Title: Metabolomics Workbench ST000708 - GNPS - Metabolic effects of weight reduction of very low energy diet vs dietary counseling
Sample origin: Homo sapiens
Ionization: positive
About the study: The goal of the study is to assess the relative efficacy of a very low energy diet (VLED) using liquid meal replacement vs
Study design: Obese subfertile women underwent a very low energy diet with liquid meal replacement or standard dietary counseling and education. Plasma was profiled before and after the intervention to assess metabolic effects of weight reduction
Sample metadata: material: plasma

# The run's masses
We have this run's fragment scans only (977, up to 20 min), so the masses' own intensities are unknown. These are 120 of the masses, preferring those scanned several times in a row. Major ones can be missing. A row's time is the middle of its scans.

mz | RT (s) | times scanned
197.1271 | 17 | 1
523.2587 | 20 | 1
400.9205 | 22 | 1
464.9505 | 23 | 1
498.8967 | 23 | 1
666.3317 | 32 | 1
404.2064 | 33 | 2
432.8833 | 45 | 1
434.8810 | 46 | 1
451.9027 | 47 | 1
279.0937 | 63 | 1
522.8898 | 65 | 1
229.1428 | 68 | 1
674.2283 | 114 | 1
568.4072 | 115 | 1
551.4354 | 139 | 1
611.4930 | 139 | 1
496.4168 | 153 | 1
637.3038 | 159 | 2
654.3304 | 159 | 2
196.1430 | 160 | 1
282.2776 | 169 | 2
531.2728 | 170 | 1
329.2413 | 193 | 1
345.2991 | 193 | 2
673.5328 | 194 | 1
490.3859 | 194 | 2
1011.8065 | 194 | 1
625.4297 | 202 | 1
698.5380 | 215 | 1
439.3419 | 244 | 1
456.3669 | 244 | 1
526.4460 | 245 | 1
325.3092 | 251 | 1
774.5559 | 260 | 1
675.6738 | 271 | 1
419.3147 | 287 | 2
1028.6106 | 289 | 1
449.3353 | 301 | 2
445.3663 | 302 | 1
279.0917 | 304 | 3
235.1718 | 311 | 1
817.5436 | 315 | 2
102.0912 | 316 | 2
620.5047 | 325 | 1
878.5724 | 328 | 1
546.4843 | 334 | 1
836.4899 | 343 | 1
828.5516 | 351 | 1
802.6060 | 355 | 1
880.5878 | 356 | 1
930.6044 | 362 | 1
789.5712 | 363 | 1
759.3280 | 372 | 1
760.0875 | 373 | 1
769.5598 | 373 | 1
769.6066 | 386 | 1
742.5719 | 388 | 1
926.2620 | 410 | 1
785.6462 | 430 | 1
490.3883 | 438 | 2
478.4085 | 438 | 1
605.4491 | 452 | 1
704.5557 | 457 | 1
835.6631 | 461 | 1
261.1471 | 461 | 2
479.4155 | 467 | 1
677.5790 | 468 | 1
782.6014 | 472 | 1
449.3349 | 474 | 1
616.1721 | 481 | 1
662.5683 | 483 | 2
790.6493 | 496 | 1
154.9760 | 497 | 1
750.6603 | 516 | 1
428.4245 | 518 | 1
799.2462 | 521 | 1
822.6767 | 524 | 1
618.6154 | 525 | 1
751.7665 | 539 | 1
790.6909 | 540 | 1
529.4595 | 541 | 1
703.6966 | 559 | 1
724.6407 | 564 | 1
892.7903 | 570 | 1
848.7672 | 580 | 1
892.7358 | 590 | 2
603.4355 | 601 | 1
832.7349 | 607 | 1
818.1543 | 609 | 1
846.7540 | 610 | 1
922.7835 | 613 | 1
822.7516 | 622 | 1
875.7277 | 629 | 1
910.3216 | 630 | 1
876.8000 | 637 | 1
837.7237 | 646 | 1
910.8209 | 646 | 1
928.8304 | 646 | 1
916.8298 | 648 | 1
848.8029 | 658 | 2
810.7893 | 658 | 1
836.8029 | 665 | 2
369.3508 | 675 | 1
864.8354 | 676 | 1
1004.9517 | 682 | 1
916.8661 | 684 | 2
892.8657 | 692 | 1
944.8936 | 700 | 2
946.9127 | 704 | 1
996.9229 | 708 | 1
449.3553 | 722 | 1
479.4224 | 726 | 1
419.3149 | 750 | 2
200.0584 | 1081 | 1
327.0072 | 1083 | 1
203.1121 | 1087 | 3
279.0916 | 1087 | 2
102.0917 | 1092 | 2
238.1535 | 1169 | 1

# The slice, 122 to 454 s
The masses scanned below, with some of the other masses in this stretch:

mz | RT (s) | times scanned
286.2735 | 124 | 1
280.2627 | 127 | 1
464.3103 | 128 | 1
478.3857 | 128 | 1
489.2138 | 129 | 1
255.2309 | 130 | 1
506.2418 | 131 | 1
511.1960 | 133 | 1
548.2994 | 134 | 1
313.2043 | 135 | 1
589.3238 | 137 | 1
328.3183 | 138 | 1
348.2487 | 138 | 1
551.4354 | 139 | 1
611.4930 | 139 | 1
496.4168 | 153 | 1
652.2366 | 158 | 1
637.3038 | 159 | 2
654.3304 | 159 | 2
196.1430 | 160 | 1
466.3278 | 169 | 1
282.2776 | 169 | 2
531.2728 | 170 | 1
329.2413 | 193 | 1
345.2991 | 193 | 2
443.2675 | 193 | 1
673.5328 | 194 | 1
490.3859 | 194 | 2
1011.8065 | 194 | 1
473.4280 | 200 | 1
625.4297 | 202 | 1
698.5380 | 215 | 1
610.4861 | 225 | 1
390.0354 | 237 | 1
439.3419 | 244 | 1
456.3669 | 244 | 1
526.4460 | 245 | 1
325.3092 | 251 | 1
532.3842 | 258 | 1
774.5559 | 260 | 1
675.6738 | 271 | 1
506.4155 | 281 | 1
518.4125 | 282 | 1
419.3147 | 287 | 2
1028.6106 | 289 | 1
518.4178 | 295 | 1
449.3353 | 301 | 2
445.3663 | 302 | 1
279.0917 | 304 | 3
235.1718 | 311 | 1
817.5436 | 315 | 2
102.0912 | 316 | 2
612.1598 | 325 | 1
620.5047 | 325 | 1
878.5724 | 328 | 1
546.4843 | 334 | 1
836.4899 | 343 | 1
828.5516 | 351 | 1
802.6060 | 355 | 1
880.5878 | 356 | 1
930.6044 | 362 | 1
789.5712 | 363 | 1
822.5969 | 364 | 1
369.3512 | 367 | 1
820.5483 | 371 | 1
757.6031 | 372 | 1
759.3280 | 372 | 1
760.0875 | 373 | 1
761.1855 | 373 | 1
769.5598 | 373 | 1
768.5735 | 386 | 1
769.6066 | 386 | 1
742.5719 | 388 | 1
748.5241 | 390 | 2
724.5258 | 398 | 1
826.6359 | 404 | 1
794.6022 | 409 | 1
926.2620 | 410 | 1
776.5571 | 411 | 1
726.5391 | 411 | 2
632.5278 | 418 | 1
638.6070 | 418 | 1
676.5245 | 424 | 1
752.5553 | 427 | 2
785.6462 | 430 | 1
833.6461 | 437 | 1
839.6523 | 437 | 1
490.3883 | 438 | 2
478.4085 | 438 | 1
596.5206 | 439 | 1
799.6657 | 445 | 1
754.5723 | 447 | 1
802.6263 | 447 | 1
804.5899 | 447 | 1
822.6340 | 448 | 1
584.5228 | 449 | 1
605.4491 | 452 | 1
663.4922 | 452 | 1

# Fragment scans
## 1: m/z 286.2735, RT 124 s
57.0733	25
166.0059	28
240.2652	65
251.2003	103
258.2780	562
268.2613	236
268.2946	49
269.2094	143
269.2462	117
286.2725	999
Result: Precursor loses NH3 to 269.2462, CO to 258.2780. Formula candidates: C17H36NO2+, score 0.89. The first would be C17H35NO2 as [M+H]+. Assuming C17H36NO2+: fragments: 269.2462 C17H33O2+, 268.2613 C17H34NO+, 258.2780 C16H36NO+.

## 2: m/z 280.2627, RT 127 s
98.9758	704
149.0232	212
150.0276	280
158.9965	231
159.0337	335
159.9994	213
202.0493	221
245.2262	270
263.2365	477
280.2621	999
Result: Tentative composition C18H34NO+. Much of the strong signal is not assigned to this ion.

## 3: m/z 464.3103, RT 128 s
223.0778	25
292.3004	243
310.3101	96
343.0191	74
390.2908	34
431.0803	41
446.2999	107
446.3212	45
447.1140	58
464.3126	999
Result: Tentatively the lipid LPE O-18:2 (C23H46NO6P, [M+H]+). A better scan would help confirm this. (p = 0.55).
Fragment ions: m/z 464.3126 precursor; m/z 446.2999 C23H45NO5P+ loss of H2O; m/z 310.3101 C20H40NO+; m/z 292.3004 C20H38N+

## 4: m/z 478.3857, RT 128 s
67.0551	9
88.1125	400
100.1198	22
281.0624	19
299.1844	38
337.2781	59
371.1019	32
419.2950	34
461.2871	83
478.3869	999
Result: Low-mass fragments fit 88.1125 C5H14N+. Formula candidates: C29H52NO4+, score 0.09.

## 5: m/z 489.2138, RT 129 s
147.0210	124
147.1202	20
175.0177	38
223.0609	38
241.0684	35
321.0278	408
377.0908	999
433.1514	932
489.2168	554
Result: Tentative composition C23H39O7P2+. Another ion of the same compound would help confirm this. (p = 0.66).
Fragment ions: m/z 489.2168 precursor; m/z 433.1514 C19H31O7P2+ loss of C4H8; m/z 377.0908 C15H23O7P2+; m/z 321.0278 C11H15O7P2+; m/z 147.0210 C5H8O3P+

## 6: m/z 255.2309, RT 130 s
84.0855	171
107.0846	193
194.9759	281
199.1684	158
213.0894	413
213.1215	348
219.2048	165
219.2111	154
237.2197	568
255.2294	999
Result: Precursor loses H2O to 237.2197, 2 H2O to 219.2111, C4H8 to 199.1684.

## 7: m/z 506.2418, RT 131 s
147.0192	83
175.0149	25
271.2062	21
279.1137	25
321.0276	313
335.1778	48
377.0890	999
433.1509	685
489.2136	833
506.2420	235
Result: Ion C23H42NO7P2+, likely [M+NH4]+ of C23H38O7P2; structure open. (p = 0.81).
Fragment ions: m/z 506.2420 precursor; m/z 489.2136 C23H39O7P2+ loss of NH3; m/z 433.1509 C19H31O7P2+ loss of C4H11N; m/z 377.0890 C15H23O7P2+; m/z 335.1778 C19H28O3P+; m/z 321.0276 C11H15O7P2+; m/z 147.0192 C5H8O3P+
Chance of each structure for C23H38O7P2 [M+NH4]+: CC(C)(C)c1cc(C(C)(C)C)c(OP2OCC3(CO2)COP(=O)(O)OC3)c(C(C)(C)C)c1 (in silico) 0.18; other 0.82

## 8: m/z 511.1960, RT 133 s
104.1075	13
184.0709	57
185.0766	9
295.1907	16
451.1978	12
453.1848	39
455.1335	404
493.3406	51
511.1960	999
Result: Elutes with scan 7, and together they fit one molecule, C23H38O7P2, as [M+NH4]+ there and [M+Na]+ here. So this ion is probably C23H38NaO7P2+.
Fragment ions: m/z 511.1960 precursor; m/z 455.1335 C19H30NaO7P2+ loss of C4H8

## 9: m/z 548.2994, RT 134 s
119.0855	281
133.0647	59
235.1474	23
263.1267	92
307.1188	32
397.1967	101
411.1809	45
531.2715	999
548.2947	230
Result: Ion C33H42NO6+, likely [M+NH4]+ of C33H38O6; structure open. (p = 0.90).
Fragment ions: m/z 548.2947 precursor; m/z 531.2715 C33H39O6+ loss of NH3; m/z 411.1809 C24H27O6+; m/z 263.1267 C15H19O4+; m/z 133.0647 C9H9O+; m/z 119.0855 C9H11+

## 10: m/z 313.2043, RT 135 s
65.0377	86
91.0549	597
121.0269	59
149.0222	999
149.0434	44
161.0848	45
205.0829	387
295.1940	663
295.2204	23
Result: Precursor loses H2O to 295.1940. Low-mass fragments fit 91.0549 C7H7+, 65.0377 C5H5+. Commonly read as 91.0549 (benzyl or tropylium), though other structures fit.

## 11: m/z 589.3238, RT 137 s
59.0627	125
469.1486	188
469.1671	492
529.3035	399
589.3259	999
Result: Tentative composition C35H45N2O6+. Another ion of the same compound would help confirm this.

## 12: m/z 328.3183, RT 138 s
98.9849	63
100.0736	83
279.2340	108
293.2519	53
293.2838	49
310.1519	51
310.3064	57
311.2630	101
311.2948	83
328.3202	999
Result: Unknown.

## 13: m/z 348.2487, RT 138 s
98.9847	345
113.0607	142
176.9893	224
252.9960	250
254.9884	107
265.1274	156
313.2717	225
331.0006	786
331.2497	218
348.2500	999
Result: Tentative composition C19H35NNaO3+. Another ion of the same compound would help confirm this.

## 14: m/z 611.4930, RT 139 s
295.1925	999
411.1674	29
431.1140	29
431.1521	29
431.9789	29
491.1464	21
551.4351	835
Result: Formula candidates: C42H63N2O+, score 0.15.

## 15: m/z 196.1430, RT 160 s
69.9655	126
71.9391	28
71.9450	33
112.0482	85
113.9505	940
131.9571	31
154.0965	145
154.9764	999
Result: Precursor loses C3H6 to 154.0965. Low-mass fragments fit 154.0965 C7H12N3O+.

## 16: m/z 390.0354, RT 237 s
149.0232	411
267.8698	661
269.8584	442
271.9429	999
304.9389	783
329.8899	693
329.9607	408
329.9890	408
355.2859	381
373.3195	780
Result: Reads as inorganic or metal-containing ion. (p = 0.65)

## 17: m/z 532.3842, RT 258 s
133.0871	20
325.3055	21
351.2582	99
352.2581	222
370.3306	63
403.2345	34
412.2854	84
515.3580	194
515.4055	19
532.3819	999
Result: Precursor loses NH3 to 515.3580, C6H10O5 to 370.3306.

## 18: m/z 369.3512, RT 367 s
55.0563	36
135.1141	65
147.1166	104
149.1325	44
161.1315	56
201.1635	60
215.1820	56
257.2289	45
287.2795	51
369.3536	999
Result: Low-mass fragments fit 161.1315 C12H17+, 149.1325 C11H17+, 147.1166 C11H15+.

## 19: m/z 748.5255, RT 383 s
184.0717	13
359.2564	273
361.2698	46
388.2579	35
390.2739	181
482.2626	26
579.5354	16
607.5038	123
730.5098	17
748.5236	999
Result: Ion C43H75NO7P+, likely [M+H]+ of C43H74NO7P; structure open. (p = 0.97). Class: Glycerophospholipids.
Fragment ions: m/z 748.5236 precursor; m/z 579.5354 C37H71O4+; m/z 482.2626 C25H41NO6P+; m/z 390.2739 C20H41NO4P+; m/z 388.2579 C20H39NO4P+; m/z 359.2564 C23H35O3+

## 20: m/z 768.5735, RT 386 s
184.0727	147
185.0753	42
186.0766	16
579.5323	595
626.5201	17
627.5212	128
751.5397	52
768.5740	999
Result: Composition C40H83NO10P+; not identified further. (p = 0.99).
Fragment ions: m/z 768.5740 precursor; m/z 627.5212 C37H71O7+; m/z 579.5323 C37H71O4+; m/z 184.0727 C5H15NO4P+

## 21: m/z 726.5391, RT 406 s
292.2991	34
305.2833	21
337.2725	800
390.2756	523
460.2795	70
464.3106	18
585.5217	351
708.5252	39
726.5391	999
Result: [M+H]+ of PE O-36:4, C41H76NO7P. (p = 0.99).
Fragment ions: m/z 726.5391 precursor; m/z 585.5217 C39H69O3+; m/z 460.2795 C23H43NO6P+; m/z 390.2756 C20H41NO4P+; m/z 337.2725 C21H37O3+; m/z 292.2991 C20H38N+

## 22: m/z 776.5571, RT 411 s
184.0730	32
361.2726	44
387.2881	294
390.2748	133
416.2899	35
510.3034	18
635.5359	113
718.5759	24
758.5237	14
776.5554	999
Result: Composition C45H79NO7P+; not identified further. (p = 0.99). Class: Glycerophospholipids.
Fragment ions: m/z 776.5554 precursor; m/z 416.2899 C22H43NO4P+; m/z 390.2748 C20H41NO4P+; m/z 387.2881 C25H39O3+; m/z 361.2726 C23H37O3+; m/z 184.0730 C5H15NO4P+

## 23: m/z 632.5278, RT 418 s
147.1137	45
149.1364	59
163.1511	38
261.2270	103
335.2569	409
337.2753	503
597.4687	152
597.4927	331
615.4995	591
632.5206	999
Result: Composition C39H70NO5+; not identified further. (p = 1.00). Class: Glycerolipids.
Fragment ions: m/z 632.5206 precursor; m/z 615.4995 C39H67O5+ loss of NH3; m/z 337.2753 C24H35N+•; m/z 335.2569 C21H35O3+

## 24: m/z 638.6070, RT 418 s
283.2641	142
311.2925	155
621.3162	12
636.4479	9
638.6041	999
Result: Composition C40H80NO4+; not identified further. (p = 0.90).
Fragment ions: m/z 638.6041 precursor; m/z 311.2925 C20H39O2+; m/z 283.2641 C18H35O2+

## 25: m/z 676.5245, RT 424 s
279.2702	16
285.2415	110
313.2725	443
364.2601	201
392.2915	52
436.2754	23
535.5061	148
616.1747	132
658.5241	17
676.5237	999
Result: [M+H]+ of C37H74NO7P. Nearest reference: PE O-32:1; the fit is partial. Sum composition; the individual chains are not resolved. Belongs to ether phosphatidylethanolamine.
Fragment ions: m/z 676.5237 precursor; m/z 392.2915 C20H43NO4P+; m/z 364.2601 C18H39NO4P+; m/z 313.2725 C19H37O3+; m/z 285.2415 C17H33O3+

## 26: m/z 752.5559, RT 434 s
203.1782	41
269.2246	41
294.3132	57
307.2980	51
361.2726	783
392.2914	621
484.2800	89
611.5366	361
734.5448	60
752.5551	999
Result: Composition C43H79NO7P+; not identified further. (p = 0.99). Class: Glycerophospholipids.
Fragment ions: m/z 752.5551 precursor; m/z 734.5448 C43H77NO6P+ loss of H2O; m/z 611.5366 C41H71O3+; m/z 484.2800 C25H43NO6P+; m/z 392.2914 C20H43NO4P+; m/z 361.2726 C23H37O3+; m/z 307.2980 C21H39O+; m/z 294.3132 C20H40N+; m/z 269.2246 C20H29+; m/z 203.1782 C15H23+

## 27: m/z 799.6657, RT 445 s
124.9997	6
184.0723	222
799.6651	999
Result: [M+H]+ of SM 41:2;O2, C46H91N2O6P. (p = 0.97).
Fragment ions: m/z 799.6651 precursor; m/z 184.0723 C5H15NO4P+

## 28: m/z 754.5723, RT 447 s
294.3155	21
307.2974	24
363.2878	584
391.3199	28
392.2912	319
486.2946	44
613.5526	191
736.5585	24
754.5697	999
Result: Composition C43H81NO7P+; not identified further. (p = 1.00). Class: Glycerophospholipids.
Fragment ions: m/z 754.5697 precursor; m/z 736.5585 C43H79NO6P+ loss of H2O; m/z 613.5526 C41H73O3+; m/z 486.2946 C25H45NO6P+; m/z 392.2912 C20H43NO4P+; m/z 391.3199 C25H43O3+; m/z 363.2878 C23H39O3+; m/z 307.2974 C21H39O+

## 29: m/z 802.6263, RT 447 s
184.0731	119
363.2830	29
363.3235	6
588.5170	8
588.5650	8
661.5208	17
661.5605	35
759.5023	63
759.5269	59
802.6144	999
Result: Fragments are those of a phosphatidylcholine. Mass fits PC 37:1, C45H88NO8P, as [M+H]+.
Fragment ions: m/z 363.3235 C24H43O2+; m/z 184.0731 C5H15NO4P+

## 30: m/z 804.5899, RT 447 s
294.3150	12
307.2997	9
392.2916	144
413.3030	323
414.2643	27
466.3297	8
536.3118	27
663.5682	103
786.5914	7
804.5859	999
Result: Tentatively the lipid PE O-42:7 (C47H82NO7P, [M+H]+). (p = 0.63).
Fragment ions: m/z 804.5859 precursor; m/z 536.3118 C29H47NO6P+; m/z 414.2643 C25H36NO4+

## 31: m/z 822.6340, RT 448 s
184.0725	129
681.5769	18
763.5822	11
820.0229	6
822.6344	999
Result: [M+H]+ of PC O-40:5, C48H88NO7P. (p = 0.98).
Fragment ions: m/z 822.6344 precursor; m/z 184.0725 C5H15NO4P+

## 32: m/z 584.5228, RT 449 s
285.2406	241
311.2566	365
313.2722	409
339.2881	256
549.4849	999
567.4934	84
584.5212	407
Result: diacylglycerol; DG 32:1; C35H66O5; [M+NH4]+.
Fragment ions: m/z 584.5212 precursor; m/z 549.4849 C35H65O4+ loss of H2O + NH3; m/z 339.2881 C21H39O3+; m/z 313.2722 C19H37O3+; m/z 311.2566 C19H35O3+; m/z 285.2406 C17H33O3+

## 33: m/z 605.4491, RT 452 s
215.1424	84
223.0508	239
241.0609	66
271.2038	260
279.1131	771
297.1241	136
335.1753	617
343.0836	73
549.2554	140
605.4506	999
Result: Elutes with scan 32, and together they fit one molecule, C35H66O5, as [M+NH4]+ there and [M+K]+ here. So this ion is probably C35H66KO5+.
Fragment ions: m/z 605.4506 precursor; m/z 297.1241 C17H22KO2+; m/z 279.1131 C17H20KO+; m/z 271.2038 C19H27O+; m/z 241.0609 C13H14KO2+; m/z 223.0508 C13H12KO+; m/z 215.1424 C15H19O+

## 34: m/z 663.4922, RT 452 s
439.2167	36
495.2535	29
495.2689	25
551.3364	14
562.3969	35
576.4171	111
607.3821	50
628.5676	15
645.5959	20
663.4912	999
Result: Tentative composition C41H68NaO5+. Another ion of the same compound would help confirm this.

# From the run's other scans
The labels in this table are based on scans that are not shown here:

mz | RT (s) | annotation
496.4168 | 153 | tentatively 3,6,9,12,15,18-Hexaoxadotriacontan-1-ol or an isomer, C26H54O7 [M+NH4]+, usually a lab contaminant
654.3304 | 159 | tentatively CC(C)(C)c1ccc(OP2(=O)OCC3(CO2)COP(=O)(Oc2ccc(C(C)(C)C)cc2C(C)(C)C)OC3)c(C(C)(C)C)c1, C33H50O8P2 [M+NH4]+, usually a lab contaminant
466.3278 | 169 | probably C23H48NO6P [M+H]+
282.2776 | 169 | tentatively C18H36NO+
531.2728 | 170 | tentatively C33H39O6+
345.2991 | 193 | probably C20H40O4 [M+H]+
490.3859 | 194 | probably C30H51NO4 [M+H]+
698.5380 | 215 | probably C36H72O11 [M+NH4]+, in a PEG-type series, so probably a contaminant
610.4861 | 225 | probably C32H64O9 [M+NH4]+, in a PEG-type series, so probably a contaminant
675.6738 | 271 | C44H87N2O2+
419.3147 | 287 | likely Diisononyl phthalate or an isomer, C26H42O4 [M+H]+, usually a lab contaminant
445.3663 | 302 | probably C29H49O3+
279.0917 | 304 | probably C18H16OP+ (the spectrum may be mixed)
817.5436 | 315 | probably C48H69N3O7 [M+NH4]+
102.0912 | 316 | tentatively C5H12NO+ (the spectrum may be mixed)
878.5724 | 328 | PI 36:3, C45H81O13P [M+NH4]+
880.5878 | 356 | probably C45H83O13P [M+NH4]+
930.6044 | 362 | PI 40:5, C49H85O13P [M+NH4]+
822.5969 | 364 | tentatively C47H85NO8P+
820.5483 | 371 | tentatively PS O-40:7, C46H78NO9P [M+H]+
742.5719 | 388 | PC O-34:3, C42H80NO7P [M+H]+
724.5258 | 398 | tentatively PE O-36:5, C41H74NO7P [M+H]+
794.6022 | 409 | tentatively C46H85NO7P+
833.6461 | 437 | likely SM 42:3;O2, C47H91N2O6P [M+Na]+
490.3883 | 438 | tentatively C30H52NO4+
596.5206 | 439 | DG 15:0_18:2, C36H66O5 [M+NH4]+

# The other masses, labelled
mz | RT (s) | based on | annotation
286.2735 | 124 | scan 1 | no label
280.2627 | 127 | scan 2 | tentatively C18H34NO+ (the spectrum may be mixed)
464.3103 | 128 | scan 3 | tentatively LPE O-18:2, C23H46NO6P [M+H]+
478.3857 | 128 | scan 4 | no label
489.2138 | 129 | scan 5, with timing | probably [M+H]+ of the molecule that gives 506.2418 (C23H38O7P2)
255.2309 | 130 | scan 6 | no label
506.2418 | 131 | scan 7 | probably C23H38O7P2 [M+NH4]+
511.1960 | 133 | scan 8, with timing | probably [M+Na]+ of the molecule that gives 506.2418 (C23H38O7P2)
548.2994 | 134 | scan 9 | probably C33H38O6 [M+NH4]+
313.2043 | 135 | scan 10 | no label
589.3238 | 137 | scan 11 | tentatively C35H45N2O6+
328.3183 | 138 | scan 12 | no label
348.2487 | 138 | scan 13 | tentatively C19H35NNaO3+
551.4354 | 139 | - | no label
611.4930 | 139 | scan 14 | no label
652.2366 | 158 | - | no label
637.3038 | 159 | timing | probably [M+H]+ of the molecule that gives 654.3304 (C33H50O8P2), usually a lab contaminant
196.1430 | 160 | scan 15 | no label
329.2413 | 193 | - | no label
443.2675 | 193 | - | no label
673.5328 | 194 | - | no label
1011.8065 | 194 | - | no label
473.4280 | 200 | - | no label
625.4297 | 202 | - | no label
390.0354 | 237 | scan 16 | probably an inorganic or metal-containing ion
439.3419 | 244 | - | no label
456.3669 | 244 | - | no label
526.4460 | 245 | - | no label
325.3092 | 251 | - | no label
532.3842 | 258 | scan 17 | no label
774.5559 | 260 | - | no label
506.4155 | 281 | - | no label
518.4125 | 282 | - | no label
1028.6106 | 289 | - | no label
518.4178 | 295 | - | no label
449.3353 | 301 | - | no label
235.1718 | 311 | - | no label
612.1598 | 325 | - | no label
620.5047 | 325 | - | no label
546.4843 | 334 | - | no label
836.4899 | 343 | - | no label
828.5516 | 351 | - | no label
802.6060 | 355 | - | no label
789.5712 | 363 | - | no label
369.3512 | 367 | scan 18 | no label
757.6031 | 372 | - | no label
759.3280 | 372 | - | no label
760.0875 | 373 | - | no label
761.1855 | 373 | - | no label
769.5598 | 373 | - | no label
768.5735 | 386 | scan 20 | C40H83NO10P+
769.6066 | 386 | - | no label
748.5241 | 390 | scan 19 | probably C43H74NO7P [M+H]+
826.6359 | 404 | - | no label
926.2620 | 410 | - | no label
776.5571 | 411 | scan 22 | C45H79NO7P+
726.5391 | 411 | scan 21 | PE O-36:4, C41H76NO7P [M+H]+
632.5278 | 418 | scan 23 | C39H70NO5+
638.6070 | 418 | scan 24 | C40H80NO4+
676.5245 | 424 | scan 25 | tentatively PE O-32:1 or an isomer, C37H74NO7P [M+H]+
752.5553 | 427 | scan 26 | C43H79NO7P+
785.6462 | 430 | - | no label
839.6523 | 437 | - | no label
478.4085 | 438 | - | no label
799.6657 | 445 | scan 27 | SM 41:2;O2, C46H91N2O6P [M+H]+
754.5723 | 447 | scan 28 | C43H81NO7P+
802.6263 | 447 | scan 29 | PC 37:1, C45H88NO8P [M+H]+
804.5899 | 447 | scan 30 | tentatively PE O-42:7, C47H82NO7P [M+H]+
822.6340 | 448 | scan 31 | PC O-40:5, C48H88NO7P [M+H]+
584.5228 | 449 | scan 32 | DG 32:1, C35H66O5 [M+NH4]+
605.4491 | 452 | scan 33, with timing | probably [M+K]+ of the molecule that gives 584.5228 (DG 32:1)
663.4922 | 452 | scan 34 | tentatively C41H68NaO5+

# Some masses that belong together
- At 131 s, 3 masses probably come from one molecule, C23H38O7P2: 506.2418 [M+NH4]+, 489.2138 [M+H]+ and 511.1960 [M+Na]+.
- At 159 s, 2 masses probably come from one molecule, tentatively CC(C)(C)c1ccc(OP2(=O)OCC3(CO2)COP(=O)(Oc2ccc(C(C)(C)C)cc2C(C)(C)C)OC3)c(C(C)(C)C)c1 (C33H50O8P2), usually a lab contaminant: 654.3304 [M+NH4]+ and 637.3038 [M+H]+.
- At 449 s, 2 masses probably come from one molecule, DG 32:1 (C35H66O5): 584.5228 [M+NH4]+ and 605.4491 [M+K]+.